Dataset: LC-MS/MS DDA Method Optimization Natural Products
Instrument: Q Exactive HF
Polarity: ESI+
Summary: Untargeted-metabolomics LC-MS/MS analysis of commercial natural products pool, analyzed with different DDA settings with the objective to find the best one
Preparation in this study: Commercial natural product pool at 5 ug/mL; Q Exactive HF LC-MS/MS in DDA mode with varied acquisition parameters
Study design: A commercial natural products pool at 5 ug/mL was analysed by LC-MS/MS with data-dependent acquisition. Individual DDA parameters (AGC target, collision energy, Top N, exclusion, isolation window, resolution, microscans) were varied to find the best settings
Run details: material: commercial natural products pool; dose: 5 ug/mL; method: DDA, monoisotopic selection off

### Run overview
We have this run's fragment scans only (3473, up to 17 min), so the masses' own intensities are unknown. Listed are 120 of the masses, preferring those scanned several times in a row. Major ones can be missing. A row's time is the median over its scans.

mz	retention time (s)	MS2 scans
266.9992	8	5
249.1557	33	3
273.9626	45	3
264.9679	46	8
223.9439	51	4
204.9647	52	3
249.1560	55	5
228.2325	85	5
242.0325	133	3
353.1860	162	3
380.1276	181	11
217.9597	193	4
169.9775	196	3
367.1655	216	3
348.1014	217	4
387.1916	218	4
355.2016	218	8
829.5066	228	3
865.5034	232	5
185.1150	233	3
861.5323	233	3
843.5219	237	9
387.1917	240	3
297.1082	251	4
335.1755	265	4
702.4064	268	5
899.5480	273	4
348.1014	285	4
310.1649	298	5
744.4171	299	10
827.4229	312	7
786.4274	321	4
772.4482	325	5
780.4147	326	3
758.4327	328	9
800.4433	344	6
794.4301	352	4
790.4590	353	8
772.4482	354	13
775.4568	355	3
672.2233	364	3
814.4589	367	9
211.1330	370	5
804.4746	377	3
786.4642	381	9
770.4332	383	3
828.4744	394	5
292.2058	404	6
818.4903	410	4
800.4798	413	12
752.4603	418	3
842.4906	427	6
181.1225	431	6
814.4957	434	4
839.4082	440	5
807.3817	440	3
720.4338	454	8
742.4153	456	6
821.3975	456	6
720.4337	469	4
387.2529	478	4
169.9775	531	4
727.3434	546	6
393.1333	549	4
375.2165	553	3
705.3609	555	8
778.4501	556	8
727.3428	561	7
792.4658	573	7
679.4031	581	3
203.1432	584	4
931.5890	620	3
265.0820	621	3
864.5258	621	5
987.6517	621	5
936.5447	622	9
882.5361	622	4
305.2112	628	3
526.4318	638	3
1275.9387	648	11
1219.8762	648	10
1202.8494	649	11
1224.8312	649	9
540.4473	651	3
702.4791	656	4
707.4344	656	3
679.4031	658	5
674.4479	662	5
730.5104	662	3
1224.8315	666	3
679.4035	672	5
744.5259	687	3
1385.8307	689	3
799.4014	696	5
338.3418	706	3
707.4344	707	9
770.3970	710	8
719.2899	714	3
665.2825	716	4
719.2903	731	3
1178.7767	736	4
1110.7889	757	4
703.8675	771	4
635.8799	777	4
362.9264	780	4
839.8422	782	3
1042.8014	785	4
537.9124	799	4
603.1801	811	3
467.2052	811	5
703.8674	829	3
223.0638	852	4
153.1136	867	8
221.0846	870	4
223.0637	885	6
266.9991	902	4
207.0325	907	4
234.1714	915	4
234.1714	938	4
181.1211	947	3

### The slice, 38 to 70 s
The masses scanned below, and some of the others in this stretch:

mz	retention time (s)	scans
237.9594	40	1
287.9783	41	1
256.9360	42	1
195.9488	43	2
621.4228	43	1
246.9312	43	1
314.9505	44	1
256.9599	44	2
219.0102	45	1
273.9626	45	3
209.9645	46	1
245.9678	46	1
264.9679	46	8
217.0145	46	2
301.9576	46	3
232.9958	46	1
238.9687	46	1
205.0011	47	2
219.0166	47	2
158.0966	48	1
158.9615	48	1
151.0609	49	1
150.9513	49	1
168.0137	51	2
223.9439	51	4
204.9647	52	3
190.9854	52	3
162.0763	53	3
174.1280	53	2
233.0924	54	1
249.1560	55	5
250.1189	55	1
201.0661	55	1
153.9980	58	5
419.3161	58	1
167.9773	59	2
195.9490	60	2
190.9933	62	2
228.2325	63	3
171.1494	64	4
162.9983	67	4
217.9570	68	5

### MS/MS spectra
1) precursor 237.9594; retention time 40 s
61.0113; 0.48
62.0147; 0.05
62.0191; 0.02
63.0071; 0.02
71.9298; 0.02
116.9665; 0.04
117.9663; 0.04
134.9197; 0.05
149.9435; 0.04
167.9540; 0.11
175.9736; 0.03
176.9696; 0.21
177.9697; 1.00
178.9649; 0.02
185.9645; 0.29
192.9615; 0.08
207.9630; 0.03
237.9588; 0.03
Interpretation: Likely inorganic or metal-containing ion. Confidence 0.65.

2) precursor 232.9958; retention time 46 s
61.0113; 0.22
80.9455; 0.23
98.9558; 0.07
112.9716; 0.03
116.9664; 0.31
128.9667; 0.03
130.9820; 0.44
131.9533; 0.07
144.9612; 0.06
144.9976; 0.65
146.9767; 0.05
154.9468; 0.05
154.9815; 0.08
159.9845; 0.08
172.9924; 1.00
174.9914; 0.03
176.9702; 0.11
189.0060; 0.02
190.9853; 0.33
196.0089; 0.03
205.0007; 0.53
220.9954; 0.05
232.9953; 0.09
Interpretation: Likely inorganic or metal-containing ion. This scan alone may not settle the call. Confidence 0.78.

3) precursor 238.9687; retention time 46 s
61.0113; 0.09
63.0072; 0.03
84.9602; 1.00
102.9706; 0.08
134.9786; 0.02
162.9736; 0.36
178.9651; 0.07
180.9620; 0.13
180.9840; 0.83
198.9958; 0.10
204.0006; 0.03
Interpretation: Likely inorganic or metal-containing ion. Confidence 0.80.

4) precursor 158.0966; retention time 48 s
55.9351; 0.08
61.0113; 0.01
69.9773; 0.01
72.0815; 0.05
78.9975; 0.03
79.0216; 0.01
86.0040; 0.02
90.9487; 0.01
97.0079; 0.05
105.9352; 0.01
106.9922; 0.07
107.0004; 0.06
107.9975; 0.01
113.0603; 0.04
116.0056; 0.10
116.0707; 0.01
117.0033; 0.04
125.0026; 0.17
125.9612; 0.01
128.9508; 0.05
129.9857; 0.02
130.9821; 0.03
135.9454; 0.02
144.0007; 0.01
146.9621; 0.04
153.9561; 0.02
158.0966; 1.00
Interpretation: No annotation.

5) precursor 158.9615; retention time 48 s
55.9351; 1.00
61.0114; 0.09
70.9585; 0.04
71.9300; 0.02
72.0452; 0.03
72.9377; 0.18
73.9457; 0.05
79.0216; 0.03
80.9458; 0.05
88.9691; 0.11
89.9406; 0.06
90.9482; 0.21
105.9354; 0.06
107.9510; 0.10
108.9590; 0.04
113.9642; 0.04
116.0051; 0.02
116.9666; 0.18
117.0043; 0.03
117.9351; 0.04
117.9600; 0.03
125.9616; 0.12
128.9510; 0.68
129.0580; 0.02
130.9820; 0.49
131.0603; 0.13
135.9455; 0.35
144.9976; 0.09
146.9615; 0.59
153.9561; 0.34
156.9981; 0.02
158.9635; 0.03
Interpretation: Likely salt cluster ion. Confidence 0.80.

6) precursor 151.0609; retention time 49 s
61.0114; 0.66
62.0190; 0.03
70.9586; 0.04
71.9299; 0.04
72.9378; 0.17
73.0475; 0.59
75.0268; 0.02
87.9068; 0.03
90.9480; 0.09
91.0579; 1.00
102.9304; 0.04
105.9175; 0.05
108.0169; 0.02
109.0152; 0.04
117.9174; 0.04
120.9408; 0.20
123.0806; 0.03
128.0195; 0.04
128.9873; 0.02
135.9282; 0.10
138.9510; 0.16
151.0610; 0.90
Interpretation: Tentative composition C6H15S2+. Confidence 0.59.
Chance of each structure for C6H15S2 [M]+:
CCC[S+](C)CCS (in silico): 17%
not listed: 83%

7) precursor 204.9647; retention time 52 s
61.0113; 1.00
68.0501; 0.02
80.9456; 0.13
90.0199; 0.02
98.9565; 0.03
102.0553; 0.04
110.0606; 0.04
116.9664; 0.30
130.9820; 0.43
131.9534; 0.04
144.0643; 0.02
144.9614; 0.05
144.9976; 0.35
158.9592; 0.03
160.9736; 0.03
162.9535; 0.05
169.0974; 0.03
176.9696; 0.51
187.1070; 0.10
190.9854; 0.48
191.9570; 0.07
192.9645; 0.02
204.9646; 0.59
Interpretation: Likely inorganic or metal-containing ion. Confidence 0.80.

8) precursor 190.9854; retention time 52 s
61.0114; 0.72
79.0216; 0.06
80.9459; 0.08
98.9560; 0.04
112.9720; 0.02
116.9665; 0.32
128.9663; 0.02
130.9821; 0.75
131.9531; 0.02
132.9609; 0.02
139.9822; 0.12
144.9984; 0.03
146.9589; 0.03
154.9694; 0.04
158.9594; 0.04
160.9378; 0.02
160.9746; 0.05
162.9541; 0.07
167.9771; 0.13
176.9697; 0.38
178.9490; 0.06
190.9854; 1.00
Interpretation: Likely inorganic or metal-containing ion. Confidence 0.80.

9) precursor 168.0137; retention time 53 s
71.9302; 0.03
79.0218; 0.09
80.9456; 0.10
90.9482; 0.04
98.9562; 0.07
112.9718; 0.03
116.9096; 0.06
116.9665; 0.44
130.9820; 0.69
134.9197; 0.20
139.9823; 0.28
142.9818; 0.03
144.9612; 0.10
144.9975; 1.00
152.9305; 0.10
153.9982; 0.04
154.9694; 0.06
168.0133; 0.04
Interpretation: Likely inorganic or metal-containing ion. Confidence 0.80.

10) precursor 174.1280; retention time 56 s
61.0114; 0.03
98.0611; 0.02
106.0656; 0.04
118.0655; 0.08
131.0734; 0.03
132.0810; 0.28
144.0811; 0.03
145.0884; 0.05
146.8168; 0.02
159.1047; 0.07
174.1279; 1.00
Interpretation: Precursor loses C3H6 to 132.0810, C4H8 to 118.0655, C5H8 to 106.0656. Assigned ions: 132.0810 C9H10N+, 118.0655 C8H8N+, 106.0656 C7H8N+. [M+H]+ of C12H15N; probably 2,2,4-Trimethyl-1,2-dihydroquinoline, CC1=CC(C)(C)Nc2ccccc21 or a near isomer. Confidence 0.72.
Chance of each structure for C12H15N [M+H]+:
2,2,4-Trimethyl-1,2-dihydroquinoline, CC1=CC(C)(C)Nc2ccccc21: 43%
not listed: 57%

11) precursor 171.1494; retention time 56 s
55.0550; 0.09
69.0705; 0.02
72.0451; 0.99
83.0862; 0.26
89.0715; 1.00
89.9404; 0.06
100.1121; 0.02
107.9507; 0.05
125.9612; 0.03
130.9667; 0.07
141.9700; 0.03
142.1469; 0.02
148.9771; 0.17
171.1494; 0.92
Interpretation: Assigned product ions: 89.0715 C3H9N2O+, 72.0451 C3H6NO+. Ion C9H19N2O+, likely [M+H]+ of C9H18N2O; structure open. Confidence 0.89.
Chance of each structure for C9H18N2O [M+H]+:
3-Cyclohexyl-1,1-dimethylurea, CN(C)C(=O)NC1CCCCC1: 14%
not listed: 86%

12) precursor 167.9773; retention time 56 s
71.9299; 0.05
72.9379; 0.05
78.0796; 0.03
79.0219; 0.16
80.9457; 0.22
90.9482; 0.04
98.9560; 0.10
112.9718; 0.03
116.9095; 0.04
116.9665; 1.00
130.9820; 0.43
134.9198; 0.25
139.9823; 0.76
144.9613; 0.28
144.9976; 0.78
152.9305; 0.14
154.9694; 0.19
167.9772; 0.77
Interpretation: Likely inorganic or metal-containing ion. Confidence 0.80.

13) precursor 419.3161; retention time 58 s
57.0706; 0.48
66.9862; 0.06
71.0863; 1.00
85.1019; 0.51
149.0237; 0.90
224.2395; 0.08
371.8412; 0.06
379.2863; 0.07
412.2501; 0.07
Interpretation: Assigned ions: 149.0237 C8H5O3+, 85.1019 C6H13+, 71.0863 C5H11+, 57.0706 C4H9+. Ion C26H43O4+, likely [M+H]+ of C26H42O4; structure open. Confidence 0.97.

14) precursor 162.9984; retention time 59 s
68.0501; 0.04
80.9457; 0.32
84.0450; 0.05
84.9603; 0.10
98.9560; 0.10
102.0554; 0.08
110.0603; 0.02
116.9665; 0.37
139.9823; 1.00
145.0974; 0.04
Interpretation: Likely inorganic or metal-containing ion. Confidence 0.80.

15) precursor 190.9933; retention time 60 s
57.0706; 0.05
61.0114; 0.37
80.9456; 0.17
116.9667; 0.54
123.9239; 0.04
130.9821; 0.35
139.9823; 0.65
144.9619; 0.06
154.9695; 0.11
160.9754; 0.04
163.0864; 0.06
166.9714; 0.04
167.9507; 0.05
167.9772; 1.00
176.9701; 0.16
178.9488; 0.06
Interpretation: Likely inorganic or metal-containing ion. Confidence 0.80.

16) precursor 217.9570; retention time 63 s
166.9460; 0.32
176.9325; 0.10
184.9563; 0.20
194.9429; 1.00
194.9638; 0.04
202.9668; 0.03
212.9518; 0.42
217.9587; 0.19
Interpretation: Likely inorganic or metal-containing ion. Confidence 0.80.

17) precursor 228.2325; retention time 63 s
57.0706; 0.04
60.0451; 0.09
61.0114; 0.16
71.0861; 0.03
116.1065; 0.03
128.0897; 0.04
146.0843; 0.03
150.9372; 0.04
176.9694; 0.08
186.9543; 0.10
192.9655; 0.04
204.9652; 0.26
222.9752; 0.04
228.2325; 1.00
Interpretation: Assigned ions: 116.1065 C6H14NO+, 71.0861 C5H11+, 60.0451 C2H6NO+, 57.0706 C4H9+. Tentative composition C14H30NO+.

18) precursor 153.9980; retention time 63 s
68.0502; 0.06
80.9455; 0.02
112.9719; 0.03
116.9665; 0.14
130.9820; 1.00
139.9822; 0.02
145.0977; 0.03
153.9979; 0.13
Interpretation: Likely inorganic or metal-containing ion. Confidence 0.80.

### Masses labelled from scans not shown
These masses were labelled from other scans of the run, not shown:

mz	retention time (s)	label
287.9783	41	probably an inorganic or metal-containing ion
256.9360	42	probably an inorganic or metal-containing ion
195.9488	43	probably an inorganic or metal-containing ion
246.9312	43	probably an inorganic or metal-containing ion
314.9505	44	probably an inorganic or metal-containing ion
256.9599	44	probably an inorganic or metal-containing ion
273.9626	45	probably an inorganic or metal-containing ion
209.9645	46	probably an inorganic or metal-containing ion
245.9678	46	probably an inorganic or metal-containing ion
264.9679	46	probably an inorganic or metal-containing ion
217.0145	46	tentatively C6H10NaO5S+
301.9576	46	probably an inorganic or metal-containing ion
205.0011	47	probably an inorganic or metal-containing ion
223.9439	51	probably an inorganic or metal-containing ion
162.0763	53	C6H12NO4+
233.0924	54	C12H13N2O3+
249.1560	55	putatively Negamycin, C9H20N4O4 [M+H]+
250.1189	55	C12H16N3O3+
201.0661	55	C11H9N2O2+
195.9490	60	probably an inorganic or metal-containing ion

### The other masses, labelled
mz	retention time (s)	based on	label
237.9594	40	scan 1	probably an inorganic or metal-containing ion
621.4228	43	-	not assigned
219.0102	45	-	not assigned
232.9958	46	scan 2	probably an inorganic or metal-containing ion
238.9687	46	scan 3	probably an inorganic or metal-containing ion
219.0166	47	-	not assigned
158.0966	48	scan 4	not assigned
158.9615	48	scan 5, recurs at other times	probably a salt cluster ion (perhaps background, or a peak's tail)
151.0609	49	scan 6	tentatively C6H15S2+
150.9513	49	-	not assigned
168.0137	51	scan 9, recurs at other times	probably an inorganic or metal-containing ion (perhaps background, or a peak's tail)
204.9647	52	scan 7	probably an inorganic or metal-containing ion
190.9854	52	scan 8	probably an inorganic or metal-containing ion
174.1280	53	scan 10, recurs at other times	likely 2,2,4-Trimethyl-1,2-dihydroquinoline or an isomer, C12H15N [M+H]+, usually a lab contaminant (perhaps background, or a peak's tail)
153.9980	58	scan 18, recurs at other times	probably an inorganic or metal-containing ion (perhaps background, or a peak's tail)
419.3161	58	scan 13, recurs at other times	probably C26H42O4 [M+H]+ (perhaps background, or a peak's tail)
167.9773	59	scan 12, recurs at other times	probably an inorganic or metal-containing ion (perhaps background, or a peak's tail)
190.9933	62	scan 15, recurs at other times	probably an inorganic or metal-containing ion (perhaps background, or a peak's tail)
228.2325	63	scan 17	tentatively C14H30NO+
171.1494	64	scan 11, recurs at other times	probably C9H18N2O [M+H]+ (perhaps background, or a peak's tail)
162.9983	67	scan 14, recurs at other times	probably an inorganic or metal-containing ion (perhaps background, or a peak's tail)
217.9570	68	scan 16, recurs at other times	probably an inorganic or metal-containing ion (perhaps background, or a peak's tail)